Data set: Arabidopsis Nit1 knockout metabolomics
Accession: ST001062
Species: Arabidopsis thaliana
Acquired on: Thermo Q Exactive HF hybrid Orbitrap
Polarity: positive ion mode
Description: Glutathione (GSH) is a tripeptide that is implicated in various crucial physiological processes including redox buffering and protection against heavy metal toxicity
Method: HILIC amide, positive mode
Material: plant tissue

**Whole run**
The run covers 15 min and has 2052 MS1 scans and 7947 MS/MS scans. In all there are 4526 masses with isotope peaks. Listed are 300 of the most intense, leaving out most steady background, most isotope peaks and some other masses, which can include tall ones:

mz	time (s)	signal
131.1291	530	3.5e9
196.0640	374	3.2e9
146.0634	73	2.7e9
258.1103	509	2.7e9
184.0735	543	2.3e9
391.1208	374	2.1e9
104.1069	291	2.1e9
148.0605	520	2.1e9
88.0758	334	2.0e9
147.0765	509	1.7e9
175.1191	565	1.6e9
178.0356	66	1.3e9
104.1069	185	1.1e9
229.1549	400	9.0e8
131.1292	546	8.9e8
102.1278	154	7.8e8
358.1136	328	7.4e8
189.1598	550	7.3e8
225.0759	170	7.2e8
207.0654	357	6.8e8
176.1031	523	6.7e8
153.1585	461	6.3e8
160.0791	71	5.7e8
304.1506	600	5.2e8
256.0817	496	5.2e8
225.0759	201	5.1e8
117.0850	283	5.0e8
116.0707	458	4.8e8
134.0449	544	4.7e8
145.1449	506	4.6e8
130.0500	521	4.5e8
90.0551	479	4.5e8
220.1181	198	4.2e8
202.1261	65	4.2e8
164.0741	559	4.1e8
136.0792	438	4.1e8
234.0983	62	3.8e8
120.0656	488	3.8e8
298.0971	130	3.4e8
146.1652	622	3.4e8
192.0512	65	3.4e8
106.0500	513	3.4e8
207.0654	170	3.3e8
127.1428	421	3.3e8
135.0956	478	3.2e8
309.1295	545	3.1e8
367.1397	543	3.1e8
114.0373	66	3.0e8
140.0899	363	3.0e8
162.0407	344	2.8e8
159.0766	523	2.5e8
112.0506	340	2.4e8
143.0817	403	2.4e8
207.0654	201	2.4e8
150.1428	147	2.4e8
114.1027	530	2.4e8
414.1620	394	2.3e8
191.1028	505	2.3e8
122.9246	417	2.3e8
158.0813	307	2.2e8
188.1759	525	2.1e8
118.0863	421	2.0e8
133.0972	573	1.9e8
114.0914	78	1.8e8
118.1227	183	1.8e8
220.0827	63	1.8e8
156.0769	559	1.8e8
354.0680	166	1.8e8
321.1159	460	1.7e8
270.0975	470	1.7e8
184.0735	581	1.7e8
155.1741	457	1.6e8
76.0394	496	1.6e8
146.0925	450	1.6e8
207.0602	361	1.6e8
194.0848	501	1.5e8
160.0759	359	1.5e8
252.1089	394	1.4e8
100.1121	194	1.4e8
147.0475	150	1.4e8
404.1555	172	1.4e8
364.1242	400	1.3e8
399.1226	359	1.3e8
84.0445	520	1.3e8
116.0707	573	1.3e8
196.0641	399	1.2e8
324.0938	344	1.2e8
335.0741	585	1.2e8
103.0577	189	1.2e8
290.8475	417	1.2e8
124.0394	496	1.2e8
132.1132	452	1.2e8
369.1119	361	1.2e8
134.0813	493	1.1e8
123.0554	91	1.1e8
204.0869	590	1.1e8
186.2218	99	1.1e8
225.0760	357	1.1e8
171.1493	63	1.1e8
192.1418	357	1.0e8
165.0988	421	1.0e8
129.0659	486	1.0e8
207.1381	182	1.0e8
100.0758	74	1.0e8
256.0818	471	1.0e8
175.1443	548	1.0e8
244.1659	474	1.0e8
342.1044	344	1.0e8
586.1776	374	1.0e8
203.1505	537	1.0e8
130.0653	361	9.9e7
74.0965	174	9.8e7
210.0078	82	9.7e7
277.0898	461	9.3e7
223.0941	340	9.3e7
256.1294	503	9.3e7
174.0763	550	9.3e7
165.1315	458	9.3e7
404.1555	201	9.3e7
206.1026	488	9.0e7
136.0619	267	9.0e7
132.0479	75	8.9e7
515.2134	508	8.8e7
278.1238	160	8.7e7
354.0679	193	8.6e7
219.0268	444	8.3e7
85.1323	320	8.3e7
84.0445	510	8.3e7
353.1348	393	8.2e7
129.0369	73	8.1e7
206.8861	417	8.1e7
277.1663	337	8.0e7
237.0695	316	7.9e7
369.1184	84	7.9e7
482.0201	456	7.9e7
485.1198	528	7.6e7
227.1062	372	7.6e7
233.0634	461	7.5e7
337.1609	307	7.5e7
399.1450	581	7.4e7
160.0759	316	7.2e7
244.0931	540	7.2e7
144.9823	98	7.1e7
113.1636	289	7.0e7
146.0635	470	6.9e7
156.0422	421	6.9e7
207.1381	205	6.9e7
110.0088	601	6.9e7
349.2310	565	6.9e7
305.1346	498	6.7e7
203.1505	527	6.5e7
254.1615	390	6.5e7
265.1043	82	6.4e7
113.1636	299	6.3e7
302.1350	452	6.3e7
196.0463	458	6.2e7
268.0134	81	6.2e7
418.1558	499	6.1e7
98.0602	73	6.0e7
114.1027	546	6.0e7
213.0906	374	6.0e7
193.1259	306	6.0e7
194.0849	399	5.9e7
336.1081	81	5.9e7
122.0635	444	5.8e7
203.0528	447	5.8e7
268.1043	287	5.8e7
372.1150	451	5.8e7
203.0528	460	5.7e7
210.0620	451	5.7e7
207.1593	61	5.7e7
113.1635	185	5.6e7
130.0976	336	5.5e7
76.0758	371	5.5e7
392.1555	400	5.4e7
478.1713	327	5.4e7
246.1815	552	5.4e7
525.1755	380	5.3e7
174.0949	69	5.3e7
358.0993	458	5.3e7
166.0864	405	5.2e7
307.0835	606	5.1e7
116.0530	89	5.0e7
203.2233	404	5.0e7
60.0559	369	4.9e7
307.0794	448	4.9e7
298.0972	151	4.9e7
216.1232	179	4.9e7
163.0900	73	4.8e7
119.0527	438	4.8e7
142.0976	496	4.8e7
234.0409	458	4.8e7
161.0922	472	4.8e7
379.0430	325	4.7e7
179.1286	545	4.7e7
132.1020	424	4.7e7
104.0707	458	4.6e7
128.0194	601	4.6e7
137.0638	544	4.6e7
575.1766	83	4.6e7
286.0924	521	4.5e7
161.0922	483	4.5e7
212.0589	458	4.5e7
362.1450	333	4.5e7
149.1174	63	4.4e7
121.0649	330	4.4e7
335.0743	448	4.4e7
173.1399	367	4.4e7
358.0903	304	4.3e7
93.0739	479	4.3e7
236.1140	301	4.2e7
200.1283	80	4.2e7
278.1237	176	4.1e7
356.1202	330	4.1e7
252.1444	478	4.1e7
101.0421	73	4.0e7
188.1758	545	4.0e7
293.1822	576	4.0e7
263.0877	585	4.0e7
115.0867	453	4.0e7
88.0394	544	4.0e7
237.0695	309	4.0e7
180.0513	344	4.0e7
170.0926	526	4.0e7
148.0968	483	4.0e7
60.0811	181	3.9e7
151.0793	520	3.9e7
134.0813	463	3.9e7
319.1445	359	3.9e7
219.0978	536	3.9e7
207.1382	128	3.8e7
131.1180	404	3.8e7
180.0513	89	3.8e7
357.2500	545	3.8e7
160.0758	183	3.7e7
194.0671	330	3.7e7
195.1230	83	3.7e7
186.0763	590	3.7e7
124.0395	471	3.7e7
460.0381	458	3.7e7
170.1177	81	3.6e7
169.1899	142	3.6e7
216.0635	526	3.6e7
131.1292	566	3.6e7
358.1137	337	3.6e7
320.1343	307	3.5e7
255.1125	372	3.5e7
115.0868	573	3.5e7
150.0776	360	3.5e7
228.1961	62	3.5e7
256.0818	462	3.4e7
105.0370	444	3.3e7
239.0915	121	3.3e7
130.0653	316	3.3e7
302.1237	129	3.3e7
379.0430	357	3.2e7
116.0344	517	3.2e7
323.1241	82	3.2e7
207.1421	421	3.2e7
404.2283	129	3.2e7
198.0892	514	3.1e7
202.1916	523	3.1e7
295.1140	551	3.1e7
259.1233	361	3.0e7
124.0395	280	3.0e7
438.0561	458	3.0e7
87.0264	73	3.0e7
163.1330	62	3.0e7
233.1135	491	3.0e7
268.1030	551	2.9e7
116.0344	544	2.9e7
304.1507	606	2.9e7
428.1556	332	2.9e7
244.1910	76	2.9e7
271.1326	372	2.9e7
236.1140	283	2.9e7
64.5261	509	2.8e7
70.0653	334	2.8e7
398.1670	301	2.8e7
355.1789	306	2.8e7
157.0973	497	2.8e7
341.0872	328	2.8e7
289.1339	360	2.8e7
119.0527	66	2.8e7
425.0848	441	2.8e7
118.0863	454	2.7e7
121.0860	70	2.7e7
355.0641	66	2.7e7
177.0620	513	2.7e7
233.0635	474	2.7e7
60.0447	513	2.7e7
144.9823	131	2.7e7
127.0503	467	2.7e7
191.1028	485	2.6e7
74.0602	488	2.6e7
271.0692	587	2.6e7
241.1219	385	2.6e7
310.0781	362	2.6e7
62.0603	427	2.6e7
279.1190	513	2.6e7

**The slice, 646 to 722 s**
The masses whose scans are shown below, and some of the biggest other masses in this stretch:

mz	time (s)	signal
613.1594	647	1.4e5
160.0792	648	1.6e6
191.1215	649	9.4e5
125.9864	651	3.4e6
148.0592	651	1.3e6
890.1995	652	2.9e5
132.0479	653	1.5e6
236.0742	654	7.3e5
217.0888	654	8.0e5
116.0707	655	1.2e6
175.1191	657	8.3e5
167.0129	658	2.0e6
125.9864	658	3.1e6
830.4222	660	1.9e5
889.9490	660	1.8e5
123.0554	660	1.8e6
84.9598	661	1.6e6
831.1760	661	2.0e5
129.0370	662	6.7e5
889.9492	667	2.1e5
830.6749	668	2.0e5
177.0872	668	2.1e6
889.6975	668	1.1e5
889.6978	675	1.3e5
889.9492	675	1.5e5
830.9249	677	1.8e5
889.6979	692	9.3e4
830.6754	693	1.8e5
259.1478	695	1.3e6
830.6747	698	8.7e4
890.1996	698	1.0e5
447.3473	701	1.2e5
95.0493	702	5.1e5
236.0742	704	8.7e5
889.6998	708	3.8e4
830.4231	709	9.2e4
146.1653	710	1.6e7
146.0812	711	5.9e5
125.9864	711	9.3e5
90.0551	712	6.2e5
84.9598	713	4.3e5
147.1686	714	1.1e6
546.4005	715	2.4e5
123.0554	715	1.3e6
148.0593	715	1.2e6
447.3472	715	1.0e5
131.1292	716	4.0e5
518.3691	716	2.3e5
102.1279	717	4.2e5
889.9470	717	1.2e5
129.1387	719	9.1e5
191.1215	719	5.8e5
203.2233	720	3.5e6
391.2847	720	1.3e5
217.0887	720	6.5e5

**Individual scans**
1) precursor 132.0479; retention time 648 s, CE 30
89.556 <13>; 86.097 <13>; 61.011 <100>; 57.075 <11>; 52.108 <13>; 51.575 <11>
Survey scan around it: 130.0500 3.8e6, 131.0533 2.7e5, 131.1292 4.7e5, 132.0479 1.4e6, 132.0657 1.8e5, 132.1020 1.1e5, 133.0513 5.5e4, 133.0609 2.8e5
Composition C5H10NOS+; not identified further. Estimated probability 1.00.
Peak assignments:
- 61.011: C2H5S+ loss of C3H5NO

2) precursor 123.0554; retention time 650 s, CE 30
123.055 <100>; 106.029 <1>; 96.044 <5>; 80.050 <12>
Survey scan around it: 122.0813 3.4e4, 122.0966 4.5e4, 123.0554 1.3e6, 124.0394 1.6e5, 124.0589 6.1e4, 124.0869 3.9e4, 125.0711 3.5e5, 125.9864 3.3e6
[M+H]+ of C6H6N2O, probably Nicotinamide, NC(=O)c1cccnc1. Estimated probability 0.75. Likely class: Pyridines and derivatives.
Peak assignments:
- 80.050: C5H6N+ loss of HNCO
- 96.044: C5H6NO+ loss of HCN
- 106.029: C6H4NO+ loss of NH3
- 123.055: C6H7N2O+ (precursor)
Ranked candidates for C6H6N2O [M+H]+:
- Nicotinamide, NC(=O)c1cccnc1, p=75%
- none of these, p=25%

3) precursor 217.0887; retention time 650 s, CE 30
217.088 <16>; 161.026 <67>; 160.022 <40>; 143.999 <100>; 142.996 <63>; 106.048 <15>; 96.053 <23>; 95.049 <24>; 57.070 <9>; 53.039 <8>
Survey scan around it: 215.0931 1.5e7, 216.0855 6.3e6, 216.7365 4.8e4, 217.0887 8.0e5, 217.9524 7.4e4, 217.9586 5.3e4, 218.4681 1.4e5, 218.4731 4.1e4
Reads as magnesium adduct ion (MgC4H16N3O4Na+). Estimated probability 0.55.

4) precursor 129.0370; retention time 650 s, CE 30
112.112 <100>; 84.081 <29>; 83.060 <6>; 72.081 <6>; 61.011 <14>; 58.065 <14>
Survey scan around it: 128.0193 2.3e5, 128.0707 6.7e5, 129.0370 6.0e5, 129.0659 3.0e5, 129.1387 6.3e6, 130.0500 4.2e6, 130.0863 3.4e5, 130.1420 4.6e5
Low-mass fragments fit 83.060 C4H7N2+. Formula: undetermined. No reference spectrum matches. The spectrum may be mixed.

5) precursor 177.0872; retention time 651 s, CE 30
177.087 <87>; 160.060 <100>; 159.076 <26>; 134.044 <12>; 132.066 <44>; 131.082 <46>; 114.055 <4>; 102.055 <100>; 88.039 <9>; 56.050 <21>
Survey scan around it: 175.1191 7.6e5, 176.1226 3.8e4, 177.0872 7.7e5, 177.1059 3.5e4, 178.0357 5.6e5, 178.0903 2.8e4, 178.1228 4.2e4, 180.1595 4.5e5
[M+H]+ of C6H12N2O4, probably 2-[2-aminoethyl(carboxymethyl)amino]acetic acid, NCCN(CC(=O)O)CC(=O)O. Estimated probability 0.71. Likely class: Carboxylic acids and derivatives.
Peak assignments:
- 56.050: C3H6N+
- 88.039: C3H6NO2+ loss of C3H7NO2
- 102.055: C4H8NO2+ loss of C2H5NO2
- 131.082: C5H11N2O2+ loss of CH2O2
- 132.066: C5H10NO3+ loss of CH3NO
- 134.044: C4H8NO4+ loss of C2H5N
- 159.076: C6H11N2O3+ loss of H2O
- 160.060: C6H10NO4+ loss of NH3
- 177.087: C6H13N2O4+ (precursor)
Ranked candidates for C6H12N2O4 [M+H]+:
- 2-[2-aminoethyl(carboxymethyl)amino]acetic acid, NCCN(CC(=O)O)CC(=O)O, p=71%
- Ethylenediaminediacetic acid, O=C(O)CNCCNCC(=O)O, p=4%
- none of these, p=25%

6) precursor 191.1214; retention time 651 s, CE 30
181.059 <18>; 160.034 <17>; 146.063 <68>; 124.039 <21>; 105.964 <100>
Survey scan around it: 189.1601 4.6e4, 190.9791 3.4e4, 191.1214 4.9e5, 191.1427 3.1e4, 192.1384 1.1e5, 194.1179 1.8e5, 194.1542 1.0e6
Reads as inorganic or metal-containing ion. A better scan would help confirm this. Estimated probability 0.78.

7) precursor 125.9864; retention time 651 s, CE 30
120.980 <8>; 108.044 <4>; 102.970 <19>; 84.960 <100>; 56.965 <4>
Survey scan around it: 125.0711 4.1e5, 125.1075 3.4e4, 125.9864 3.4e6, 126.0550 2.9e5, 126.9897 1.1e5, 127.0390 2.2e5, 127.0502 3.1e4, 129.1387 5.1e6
Reads as calcium adduct ion (CaC3H4NO2+). Estimated probability 0.65.

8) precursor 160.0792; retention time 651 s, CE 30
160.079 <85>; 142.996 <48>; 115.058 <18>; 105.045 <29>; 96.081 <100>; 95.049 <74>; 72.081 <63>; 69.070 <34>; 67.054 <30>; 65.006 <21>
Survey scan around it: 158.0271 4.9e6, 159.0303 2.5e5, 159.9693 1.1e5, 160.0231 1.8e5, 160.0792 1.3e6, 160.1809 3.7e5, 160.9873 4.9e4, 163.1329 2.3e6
Tentatively 6-methylsulfinylhexanenitrile, C[S+]([O-])CCCCCC#N (C7H13NOS, [M+H]+). Estimated probability 0.50.
Peak assignments:
- 65.006: CH5OS+ loss of C6H9N
- 67.054: C5H7+ loss of C2H7NOS
- 69.070: C5H9+ loss of C2H5NOS
- 72.081: C4H10N+ loss of C3H4OS
- 95.049: C6H7O+
- 96.081: C6H10N+ loss of CH4OS
- 115.058: C6H11S+ loss of CH3NO
- 160.079: C7H14NOS+ (precursor)
Ranked candidates for C7H13NOS [M+H]+:
- 6-methylsulfinylhexanenitrile, C[S+]([O-])CCCCCC#N, p=50%
- 6-(methylthio)hexanenitrile oxide, CSCCCCCC#[N+][O-], p=7%
- none of these, p=43%

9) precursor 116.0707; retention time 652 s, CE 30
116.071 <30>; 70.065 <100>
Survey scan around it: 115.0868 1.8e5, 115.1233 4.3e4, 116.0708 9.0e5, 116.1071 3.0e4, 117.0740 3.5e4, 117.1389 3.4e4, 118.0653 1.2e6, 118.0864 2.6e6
Likely formula C5H9NO2 ([M+H]+, ion C5H10NO2+). Estimated probability 0.77. Likely class: Carboxylic acids and derivatives. A better scan would help confirm this.
Peak assignments:
- 70.065: C4H8N+ loss of CH2O2
- 116.071: C5H10NO2+ (precursor)
Ranked candidates for C5H9NO2 [M+H]+:
- Proline, O=C(O)C1CCCN1, p=32%
- none of these, p=68%

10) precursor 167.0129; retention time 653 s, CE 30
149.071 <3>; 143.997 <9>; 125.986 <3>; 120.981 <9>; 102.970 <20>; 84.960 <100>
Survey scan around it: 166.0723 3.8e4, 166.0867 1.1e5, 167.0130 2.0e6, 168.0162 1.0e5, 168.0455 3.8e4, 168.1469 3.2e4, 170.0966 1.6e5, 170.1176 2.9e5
Reads as inorganic or metal-containing ion. Estimated probability 0.80.

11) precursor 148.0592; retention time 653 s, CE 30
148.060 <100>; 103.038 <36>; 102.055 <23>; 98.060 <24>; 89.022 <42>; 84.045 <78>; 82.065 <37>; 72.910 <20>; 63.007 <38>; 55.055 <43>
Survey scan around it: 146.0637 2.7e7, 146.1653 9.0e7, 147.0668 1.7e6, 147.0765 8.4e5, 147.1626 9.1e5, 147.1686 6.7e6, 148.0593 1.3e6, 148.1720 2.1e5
Neutral losses: CH3NO to 103.038. Low-mass fragments fit 102.055 C4H8NO2+, 98.060 C5H8NO+, 84.045 C4H6NO+, 82.065 C5H8N+. Commonly read as 84.045 (glutamate or glutamine fragment), though other structures fit. Formula: undetermined. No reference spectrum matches.

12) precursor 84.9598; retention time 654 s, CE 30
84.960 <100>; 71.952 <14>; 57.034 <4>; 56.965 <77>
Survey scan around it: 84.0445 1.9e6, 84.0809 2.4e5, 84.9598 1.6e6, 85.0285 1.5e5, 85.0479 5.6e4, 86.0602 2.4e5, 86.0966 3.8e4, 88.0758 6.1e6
Reads as inorganic or metal-containing ion. A better scan would help confirm this. Estimated probability 0.78.

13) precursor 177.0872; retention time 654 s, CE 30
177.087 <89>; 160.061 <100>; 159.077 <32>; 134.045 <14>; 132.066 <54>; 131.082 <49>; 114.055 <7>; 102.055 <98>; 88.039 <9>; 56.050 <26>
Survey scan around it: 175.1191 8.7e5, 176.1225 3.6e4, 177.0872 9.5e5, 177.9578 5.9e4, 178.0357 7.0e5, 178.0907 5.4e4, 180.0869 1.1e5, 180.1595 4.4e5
[M+H]+ of C6H12N2O4, probably 2-[2-aminoethyl(carboxymethyl)amino]acetic acid, NCCN(CC(=O)O)CC(=O)O. Estimated probability 0.71. Likely class: Carboxylic acids and derivatives.
Peak assignments:
- 56.050: C3H6N+
- 88.039: C3H6NO2+ loss of C3H7NO2
- 102.055: C4H8NO2+ loss of C2H5NO2
- 114.055: C5H8NO2+ loss of CH5NO2
- 131.082: C5H11N2O2+ loss of CH2O2
- 132.066: C5H10NO3+ loss of CH3NO
- 134.045: C4H8NO4+ loss of C2H5N
- 159.077: C6H11N2O3+ loss of H2O
- 160.061: C6H10NO4+ loss of NH3
- 177.087: C6H13N2O4+ (precursor)
Ranked candidates for C6H12N2O4 [M+H]+:
- 2-[2-aminoethyl(carboxymethyl)amino]acetic acid, NCCN(CC(=O)O)CC(=O)O, p=71%
- Ethylenediaminediacetic acid, O=C(O)CNCCNCC(=O)O, p=4%
- none of these, p=25%

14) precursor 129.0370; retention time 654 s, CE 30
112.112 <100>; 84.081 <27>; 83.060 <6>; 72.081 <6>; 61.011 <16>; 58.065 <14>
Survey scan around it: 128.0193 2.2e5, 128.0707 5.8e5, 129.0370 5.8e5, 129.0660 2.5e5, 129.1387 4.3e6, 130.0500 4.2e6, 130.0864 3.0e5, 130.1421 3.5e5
Low-mass fragments fit 83.060 C4H7N2+. Formula: undetermined. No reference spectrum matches. The spectrum may be mixed.

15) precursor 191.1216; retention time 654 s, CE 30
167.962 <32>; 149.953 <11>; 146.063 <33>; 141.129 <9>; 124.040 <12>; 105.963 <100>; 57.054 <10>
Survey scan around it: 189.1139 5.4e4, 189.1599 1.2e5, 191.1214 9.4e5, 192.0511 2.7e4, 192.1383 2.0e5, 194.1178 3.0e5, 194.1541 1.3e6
Reads as inorganic or metal-containing ion. A better scan would help confirm this. Estimated probability 0.78.

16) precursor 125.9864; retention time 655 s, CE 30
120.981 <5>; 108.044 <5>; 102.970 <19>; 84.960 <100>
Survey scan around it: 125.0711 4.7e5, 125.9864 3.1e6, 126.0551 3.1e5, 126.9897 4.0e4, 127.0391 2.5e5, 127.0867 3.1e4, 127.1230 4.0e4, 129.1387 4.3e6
Reads as calcium adduct ion (CaC3H4NO2+). Estimated probability 0.65.

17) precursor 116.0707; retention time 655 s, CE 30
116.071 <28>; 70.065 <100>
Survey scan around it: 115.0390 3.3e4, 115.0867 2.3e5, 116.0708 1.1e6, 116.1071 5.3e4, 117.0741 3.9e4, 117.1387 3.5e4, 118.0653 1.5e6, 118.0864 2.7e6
Likely formula C5H9NO2 ([M+H]+, ion C5H10NO2+). Estimated probability 0.73. Likely class: Carboxylic acids and derivatives. A better scan would help confirm this.
Peak assignments:
- 70.065: C4H8N+ loss of CH2O2
- 116.071: C5H10NO2+ (precursor)
Ranked candidates for C5H9NO2 [M+H]+:
- Proline, O=C(O)C1CCCN1, p=32%
- none of these, p=68%

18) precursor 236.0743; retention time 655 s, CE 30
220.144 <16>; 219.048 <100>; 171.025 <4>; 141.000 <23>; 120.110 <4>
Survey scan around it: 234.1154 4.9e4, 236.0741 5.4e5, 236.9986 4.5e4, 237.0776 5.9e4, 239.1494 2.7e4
Best ion formula, uncertain: C12H14NO2S+. Estimated probability 0.84.
Peak assignments:
- 141.000: C6H5O2S+ loss of C6H9N
- 219.048: C12H11O2S+ loss of NH3

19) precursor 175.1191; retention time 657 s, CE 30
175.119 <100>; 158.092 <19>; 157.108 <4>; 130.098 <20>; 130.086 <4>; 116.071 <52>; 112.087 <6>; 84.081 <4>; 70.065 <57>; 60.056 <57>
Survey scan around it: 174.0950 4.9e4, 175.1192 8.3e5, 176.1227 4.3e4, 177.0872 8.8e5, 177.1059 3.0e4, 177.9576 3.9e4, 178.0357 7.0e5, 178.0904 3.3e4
Arginine, C6H14N4O2, [M+H]+, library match (level 2). SMILES NC(N)=NCCCC(N)C(=O)O. Belongs to Carboxylic acids and derivatives.
Peak assignments:
- 70.065: C4H8N+
- 112.087: C5H10N3+ loss of CH5NO2
- 116.071: C5H10NO2+ (piece *CCCC(N)C(=O)O)
- 130.098: C5H12N3O+ loss of CH3NO
- 157.108: C6H13N4O+ loss of H2O
- 158.092: C6H12N3O2+ loss of NH3
- 175.119: C6H15N4O2+ (precursor)

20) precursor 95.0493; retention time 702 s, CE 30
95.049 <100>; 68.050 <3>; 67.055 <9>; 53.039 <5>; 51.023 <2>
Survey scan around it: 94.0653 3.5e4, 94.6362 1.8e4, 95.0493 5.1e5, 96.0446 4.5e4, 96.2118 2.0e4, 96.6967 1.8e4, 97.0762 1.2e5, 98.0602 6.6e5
Composition C6H7O+; not identified further. Possibly formed in the source. Estimated probability 0.97.
Peak assignments:
- 51.023: C4H3+ loss of C2H4O
- 53.039: C4H5+ loss of C2H2O
- 67.055: C5H7+ loss of CO
- 95.049: C6H7O+ (precursor)

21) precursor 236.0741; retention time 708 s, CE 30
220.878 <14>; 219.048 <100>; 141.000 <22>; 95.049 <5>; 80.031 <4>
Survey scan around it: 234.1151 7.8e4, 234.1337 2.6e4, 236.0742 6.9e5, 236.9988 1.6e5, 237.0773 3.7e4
C12H10O2S, seen as [M+NH4]+; assigned to Diphenylsulfone, O=S(=O)(c1ccccc1)c1ccccc1. Estimated probability 0.95. Likely class: Benzene and substituted derivatives.
Peak assignments:
- 95.049: C6H7O+
- 141.000: C6H5O2S+ (piece *S(=O)(=O)c1ccccc1)
- 219.048: C12H11O2S+ loss of NH3
Ranked candidates for C12H10O2S [M+NH4]+:
- Diphenylsulfone, O=S(=O)(c1ccccc1)c1ccccc1, p=95%
- none of these, p=5%

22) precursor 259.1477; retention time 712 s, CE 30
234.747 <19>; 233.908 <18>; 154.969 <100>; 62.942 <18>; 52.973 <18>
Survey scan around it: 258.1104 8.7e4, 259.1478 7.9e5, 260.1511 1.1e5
Reads as inorganic or metal-containing ion. A better scan would help confirm this. Estimated probability 0.78.

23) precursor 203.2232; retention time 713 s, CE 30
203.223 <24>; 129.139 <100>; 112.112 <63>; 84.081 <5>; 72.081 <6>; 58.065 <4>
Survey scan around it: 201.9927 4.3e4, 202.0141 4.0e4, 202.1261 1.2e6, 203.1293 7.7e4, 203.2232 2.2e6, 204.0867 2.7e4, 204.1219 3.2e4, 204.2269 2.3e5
Neutral formula C10H26N4 ([M+H]+); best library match Spermine, SMILES NCCCNCCCCNCCCN. (Organic nitrogen compounds / Organonitrogen compounds).
Peak assignments:
- 58.065: C3H8N+
- 72.081: C4H10N+
- 84.081: C5H10N+
- 129.139: C7H17N2+ (piece *CCCCNCCCN)
- 203.223: C10H27N4+ (precursor)

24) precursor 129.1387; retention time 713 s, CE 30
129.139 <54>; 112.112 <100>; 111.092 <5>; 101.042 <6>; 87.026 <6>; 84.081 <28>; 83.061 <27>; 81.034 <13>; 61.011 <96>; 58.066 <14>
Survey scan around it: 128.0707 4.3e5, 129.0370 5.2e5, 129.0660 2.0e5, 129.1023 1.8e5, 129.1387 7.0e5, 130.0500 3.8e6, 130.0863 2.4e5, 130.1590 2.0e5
Likely formula C7H16N2 ([M+H]+, ion C7H17N2+). A better scan would help confirm this. Estimated probability 0.90. The spectrum may be mixed.
Peak assignments:
- 58.066: C3H8N+ loss of C4H9N
- 84.081: C5H10N+ loss of C2H7N
- 112.112: C7H14N+ loss of NH3
- 129.139: C7H17N2+ (precursor)

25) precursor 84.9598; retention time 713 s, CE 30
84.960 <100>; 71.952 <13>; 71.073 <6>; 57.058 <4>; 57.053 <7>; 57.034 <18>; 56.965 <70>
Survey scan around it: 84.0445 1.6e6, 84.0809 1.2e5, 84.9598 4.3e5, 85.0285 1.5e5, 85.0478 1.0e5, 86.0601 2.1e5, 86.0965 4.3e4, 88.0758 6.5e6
Reads as inorganic or metal-containing ion. Estimated probability 0.80.

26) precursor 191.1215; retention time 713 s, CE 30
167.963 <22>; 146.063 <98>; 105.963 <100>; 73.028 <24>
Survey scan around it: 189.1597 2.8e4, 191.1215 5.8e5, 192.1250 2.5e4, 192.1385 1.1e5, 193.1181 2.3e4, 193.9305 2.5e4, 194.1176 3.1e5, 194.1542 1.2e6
Reads as inorganic or metal-containing ion. A better scan would help confirm this. Estimated probability 0.78.

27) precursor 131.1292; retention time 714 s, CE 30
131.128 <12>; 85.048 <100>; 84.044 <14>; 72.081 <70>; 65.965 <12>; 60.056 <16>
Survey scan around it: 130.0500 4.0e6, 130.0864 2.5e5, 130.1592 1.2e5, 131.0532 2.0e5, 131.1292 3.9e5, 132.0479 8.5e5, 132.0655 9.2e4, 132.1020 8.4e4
Tentatively Agmatine, N=C(N)NCCCCN (C5H14N4, [M+H]+).

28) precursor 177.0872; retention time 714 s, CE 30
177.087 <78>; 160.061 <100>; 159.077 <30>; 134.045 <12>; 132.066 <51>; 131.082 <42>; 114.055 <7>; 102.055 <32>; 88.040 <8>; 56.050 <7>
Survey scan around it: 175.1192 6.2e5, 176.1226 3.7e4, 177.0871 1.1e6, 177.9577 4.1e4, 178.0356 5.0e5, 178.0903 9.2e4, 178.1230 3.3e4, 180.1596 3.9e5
[M+H]+ of C6H12N2O4, probably 2-[2-aminoethyl(carboxymethyl)amino]acetic acid, NCCN(CC(=O)O)CC(=O)O. Estimated probability 0.71. Likely class: Carboxylic acids and derivatives.
Peak assignments:
- 56.050: C3H6N+
- 88.040: C3H6NO2+ loss of C3H7NO2
- 102.055: C4H8NO2+ loss of C2H5NO2
- 114.055: C5H8NO2+ loss of CH5NO2
- 131.082: C5H11N2O2+ loss of CH2O2
- 132.066: C5H10NO3+ loss of CH3NO
- 134.045: C4H8NO4+ loss of C2H5N
- 159.077: C6H11N2O3+ loss of H2O
- 160.061: C6H10NO4+ loss of NH3
- 177.087: C6H13N2O4+ (precursor)
Ranked candidates for C6H12N2O4 [M+H]+:
- 2-[2-aminoethyl(carboxymethyl)amino]acetic acid, NCCN(CC(=O)O)CC(=O)O, p=71%
- Ethylenediaminediacetic acid, O=C(O)CNCCNCC(=O)O, p=4%
- none of these, p=25%

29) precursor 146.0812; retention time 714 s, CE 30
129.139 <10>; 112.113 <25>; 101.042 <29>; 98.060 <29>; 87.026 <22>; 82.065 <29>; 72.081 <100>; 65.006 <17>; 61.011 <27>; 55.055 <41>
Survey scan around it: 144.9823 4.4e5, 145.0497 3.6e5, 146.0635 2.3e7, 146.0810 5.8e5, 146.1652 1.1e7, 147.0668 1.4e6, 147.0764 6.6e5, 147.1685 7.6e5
Likely formula C6H11NO3 ([M+H]+, ion C6H12NO3+). Estimated probability 0.87. Likely class: Carboxylic acids and derivatives. The spectrum may be mixed.
Peak assignments:
- 55.055: C4H7+ loss of C2H5NO3
- 72.081: C4H10N+ loss of C2H2O3
- 82.065: C5H8N+ loss of CH2O2 + H2O
- 98.060: C5H8NO+ loss of CH4O2
Ranked candidates for C6H11NO3 [M+H]+:
- 2-formamido-3-methylbutanoic acid, CC(C)C(NC=O)C(=O)O, p=7%
- 3-amino-4-methyl-2-oxopentanoic acid, CC(C)C(N)C(=O)C(=O)O, p=5%
- N-Isobutyrylglycine, CC(C)C(=O)NCC(=O)O, p=4%
- none of these, p=84%

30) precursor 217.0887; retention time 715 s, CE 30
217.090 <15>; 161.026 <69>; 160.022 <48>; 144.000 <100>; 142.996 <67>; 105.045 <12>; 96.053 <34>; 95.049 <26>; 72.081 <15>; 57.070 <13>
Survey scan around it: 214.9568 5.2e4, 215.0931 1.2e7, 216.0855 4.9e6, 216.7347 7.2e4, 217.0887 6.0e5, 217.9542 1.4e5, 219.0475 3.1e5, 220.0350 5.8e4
Reads as magnesium adduct ion (MgC4H16N3O4Na+). Estimated probability 0.55.

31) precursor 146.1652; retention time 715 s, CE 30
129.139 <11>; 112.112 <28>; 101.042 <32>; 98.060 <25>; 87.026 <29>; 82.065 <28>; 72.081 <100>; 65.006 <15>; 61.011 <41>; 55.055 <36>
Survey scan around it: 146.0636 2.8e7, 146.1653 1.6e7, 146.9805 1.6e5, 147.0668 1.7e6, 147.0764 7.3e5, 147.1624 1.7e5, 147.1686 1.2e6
Tentatively spermidine, NCCCCNCCCN (C7H19N3, [M+H]+). The spectrum may be mixed.

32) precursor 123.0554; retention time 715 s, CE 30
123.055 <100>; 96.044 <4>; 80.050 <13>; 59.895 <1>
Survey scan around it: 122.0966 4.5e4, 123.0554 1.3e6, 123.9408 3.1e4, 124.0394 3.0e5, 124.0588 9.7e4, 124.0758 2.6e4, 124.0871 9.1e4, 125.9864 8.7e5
Likely formula C6H6N2O ([M+H]+, ion C6H7N2O+). Estimated probability 0.85.
Peak assignments:
- 80.050: C5H6N+ loss of HNCO
- 96.044: C5H6NO+ loss of HCN
- 123.055: C6H7N2O+ (precursor)
Ranked candidates for C6H6N2O [M+H]+:
- Nicotinamide, NC(=O)c1cccnc1, p=48%
- Isonicotinamide, NC(=O)c1ccncc1, p=21%
- none of these, p=31%

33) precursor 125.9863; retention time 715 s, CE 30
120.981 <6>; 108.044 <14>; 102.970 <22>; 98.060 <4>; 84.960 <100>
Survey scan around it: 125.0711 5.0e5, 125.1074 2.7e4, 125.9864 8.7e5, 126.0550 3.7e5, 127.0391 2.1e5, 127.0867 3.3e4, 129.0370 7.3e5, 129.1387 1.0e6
Reads as calcium adduct ion (CaC3H4NO2+). Estimated probability 0.65.

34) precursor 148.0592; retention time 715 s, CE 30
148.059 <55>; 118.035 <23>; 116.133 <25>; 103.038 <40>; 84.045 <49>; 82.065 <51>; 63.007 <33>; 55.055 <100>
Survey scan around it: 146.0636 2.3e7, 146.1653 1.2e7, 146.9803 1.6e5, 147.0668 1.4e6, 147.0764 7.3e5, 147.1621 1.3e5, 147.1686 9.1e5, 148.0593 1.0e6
Neutral losses: CH3NO to 103.038. Low-mass fragments fit 84.045 C4H6NO+, 82.065 C5H8N+. Commonly read as 84.045 (glutamate or glutamine fragment), though other structures fit. Formula: undetermined. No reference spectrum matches.

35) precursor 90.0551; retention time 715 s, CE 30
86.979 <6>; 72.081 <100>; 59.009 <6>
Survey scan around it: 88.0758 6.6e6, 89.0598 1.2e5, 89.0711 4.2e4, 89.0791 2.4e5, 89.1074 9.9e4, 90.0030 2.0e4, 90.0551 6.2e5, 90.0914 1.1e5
Best ion formula, uncertain: C3H8NO2+. Much of the strong signal is not assigned to this ion.

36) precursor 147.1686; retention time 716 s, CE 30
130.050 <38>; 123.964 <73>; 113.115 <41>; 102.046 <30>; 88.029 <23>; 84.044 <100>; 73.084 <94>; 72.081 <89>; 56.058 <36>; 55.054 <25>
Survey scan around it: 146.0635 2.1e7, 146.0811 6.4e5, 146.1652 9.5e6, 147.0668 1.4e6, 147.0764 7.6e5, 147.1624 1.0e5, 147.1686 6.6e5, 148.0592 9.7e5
Composition C7H20N3+; not identified further. What was isolated is the M+1 isotope of that ion. The spectrum may be mixed.

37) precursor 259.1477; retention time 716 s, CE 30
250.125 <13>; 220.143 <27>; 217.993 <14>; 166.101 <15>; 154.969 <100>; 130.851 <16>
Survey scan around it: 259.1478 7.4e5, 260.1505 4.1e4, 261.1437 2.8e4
Reads as inorganic or metal-containing ion. A better scan would help confirm this. Estimated probability 0.78.

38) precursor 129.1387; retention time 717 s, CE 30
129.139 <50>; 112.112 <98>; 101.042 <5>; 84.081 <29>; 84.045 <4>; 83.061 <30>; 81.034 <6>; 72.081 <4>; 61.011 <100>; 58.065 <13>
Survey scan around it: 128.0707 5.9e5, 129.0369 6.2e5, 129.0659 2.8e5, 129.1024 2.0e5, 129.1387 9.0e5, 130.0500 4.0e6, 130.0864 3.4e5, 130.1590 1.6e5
Likely formula C7H16N2 ([M+H]+, ion C7H17N2+). A better scan would help confirm this. Estimated probability 0.90. The spectrum may be mixed.
Peak assignments:
- 58.065: C3H8N+ loss of C4H9N
- 84.081: C5H10N+ loss of C2H7N
- 112.112: C7H14N+ loss of NH3
- 129.139: C7H17N2+ (precursor)

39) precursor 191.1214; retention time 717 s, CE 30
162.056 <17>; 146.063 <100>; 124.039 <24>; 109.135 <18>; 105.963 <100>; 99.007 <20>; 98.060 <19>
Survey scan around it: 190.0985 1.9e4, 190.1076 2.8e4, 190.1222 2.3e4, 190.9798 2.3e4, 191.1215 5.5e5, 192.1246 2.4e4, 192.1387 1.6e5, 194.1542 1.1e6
Reads as inorganic or metal-containing ion. A better scan would help confirm this. Estimated probability 0.78.

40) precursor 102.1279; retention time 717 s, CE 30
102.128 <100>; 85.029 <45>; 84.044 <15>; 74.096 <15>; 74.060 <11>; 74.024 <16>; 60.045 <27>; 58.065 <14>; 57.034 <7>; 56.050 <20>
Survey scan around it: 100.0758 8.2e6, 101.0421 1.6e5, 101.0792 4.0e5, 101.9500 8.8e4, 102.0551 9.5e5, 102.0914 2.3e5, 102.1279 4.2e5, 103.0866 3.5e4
Composition C6H16N+; not identified further. The spectrum may be mixed.

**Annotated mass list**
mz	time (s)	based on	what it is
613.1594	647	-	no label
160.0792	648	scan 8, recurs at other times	tentatively 6-methylsulfinylhexanenitrile, C7H13NOS [M+H]+ (perhaps background, or a peak's tail)
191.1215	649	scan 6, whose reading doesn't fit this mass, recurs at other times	no label (perhaps background, or a peak's tail)
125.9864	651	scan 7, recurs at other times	probably a calcium adduct ion (perhaps background, or a peak's tail)
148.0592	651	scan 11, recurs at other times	no label (perhaps background, or a peak's tail)
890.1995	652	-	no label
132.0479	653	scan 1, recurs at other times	C5H10NOS+ (perhaps background, or a peak's tail)
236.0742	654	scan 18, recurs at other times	tentatively C12H14NO2S+ (perhaps background, or a peak's tail)
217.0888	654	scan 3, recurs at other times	probably a magnesium adduct ion (perhaps background, or a peak's tail)
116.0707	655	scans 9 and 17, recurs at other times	probably C5H9NO2 [M+H]+ (perhaps background, or a peak's tail)
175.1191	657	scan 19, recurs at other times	putatively Arginine, C6H14N4O2 [M+H]+ (perhaps background, or a peak's tail)
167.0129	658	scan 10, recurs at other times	probably an inorganic or metal-containing ion (perhaps background, or a peak's tail)
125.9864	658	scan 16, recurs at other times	probably a calcium adduct ion (perhaps background, or a peak's tail)
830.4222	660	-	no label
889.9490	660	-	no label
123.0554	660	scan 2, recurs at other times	likely Nicotinamide, C6H6N2O [M+H]+ (perhaps background, or a peak's tail)
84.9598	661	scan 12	probably an inorganic or metal-containing ion
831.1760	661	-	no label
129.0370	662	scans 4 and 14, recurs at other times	no label (perhaps background, or a peak's tail)
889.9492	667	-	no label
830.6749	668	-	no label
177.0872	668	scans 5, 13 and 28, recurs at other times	likely 2-[2-aminoethyl(carboxymethyl)amino]acetic acid, C6H12N2O4 [M+H]+, usually a lab contaminant (perhaps background, or a peak's tail)
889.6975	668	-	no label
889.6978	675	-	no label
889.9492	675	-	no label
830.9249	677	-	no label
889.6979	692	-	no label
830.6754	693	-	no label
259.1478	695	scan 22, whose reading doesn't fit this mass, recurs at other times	no label (perhaps background, or a peak's tail)
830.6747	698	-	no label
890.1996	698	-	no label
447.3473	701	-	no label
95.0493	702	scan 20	C6H7O+
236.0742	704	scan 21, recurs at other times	Diphenylsulfone, C12H10O2S [M+NH4]+, usually a lab contaminant (perhaps background, or a peak's tail)
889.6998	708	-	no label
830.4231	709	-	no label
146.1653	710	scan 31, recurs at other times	tentatively spermidine, C7H19N3 [M+H]+ (the spectrum may be mixed) (perhaps background, or a peak's tail)
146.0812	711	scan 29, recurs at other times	probably C6H11NO3 [M+H]+ (the spectrum may be mixed) (perhaps background, or a peak's tail)
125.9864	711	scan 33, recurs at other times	probably a calcium adduct ion (perhaps background, or a peak's tail)
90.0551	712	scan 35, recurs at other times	tentatively C3H8NO2+ (the spectrum may be mixed) (perhaps background, or a peak's tail)
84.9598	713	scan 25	probably an inorganic or metal-containing ion
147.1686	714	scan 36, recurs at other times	perhaps an isotope peak of C7H20N3+ (perhaps background, or a peak's tail)
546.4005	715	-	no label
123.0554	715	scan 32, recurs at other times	probably C6H6N2O [M+H]+ (perhaps background, or a peak's tail)
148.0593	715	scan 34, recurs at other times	no label (perhaps background, or a peak's tail)
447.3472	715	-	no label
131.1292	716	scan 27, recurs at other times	tentatively Agmatine, C5H14N4 [M+H]+ (perhaps background, or a peak's tail)
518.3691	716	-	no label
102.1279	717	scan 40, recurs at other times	probably C6H16N+ (the spectrum may be mixed) (perhaps background, or a peak's tail)
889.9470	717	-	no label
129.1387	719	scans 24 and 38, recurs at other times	probably C7H16N2 [M+H]+ (the spectrum may be mixed) (perhaps background, or a peak's tail)
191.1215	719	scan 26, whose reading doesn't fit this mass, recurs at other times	no label (perhaps background, or a peak's tail)
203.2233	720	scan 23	putatively Spermine, C10H26N4 [M+H]+
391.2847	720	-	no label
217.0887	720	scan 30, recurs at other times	probably a magnesium adduct ion (perhaps background, or a peak's tail)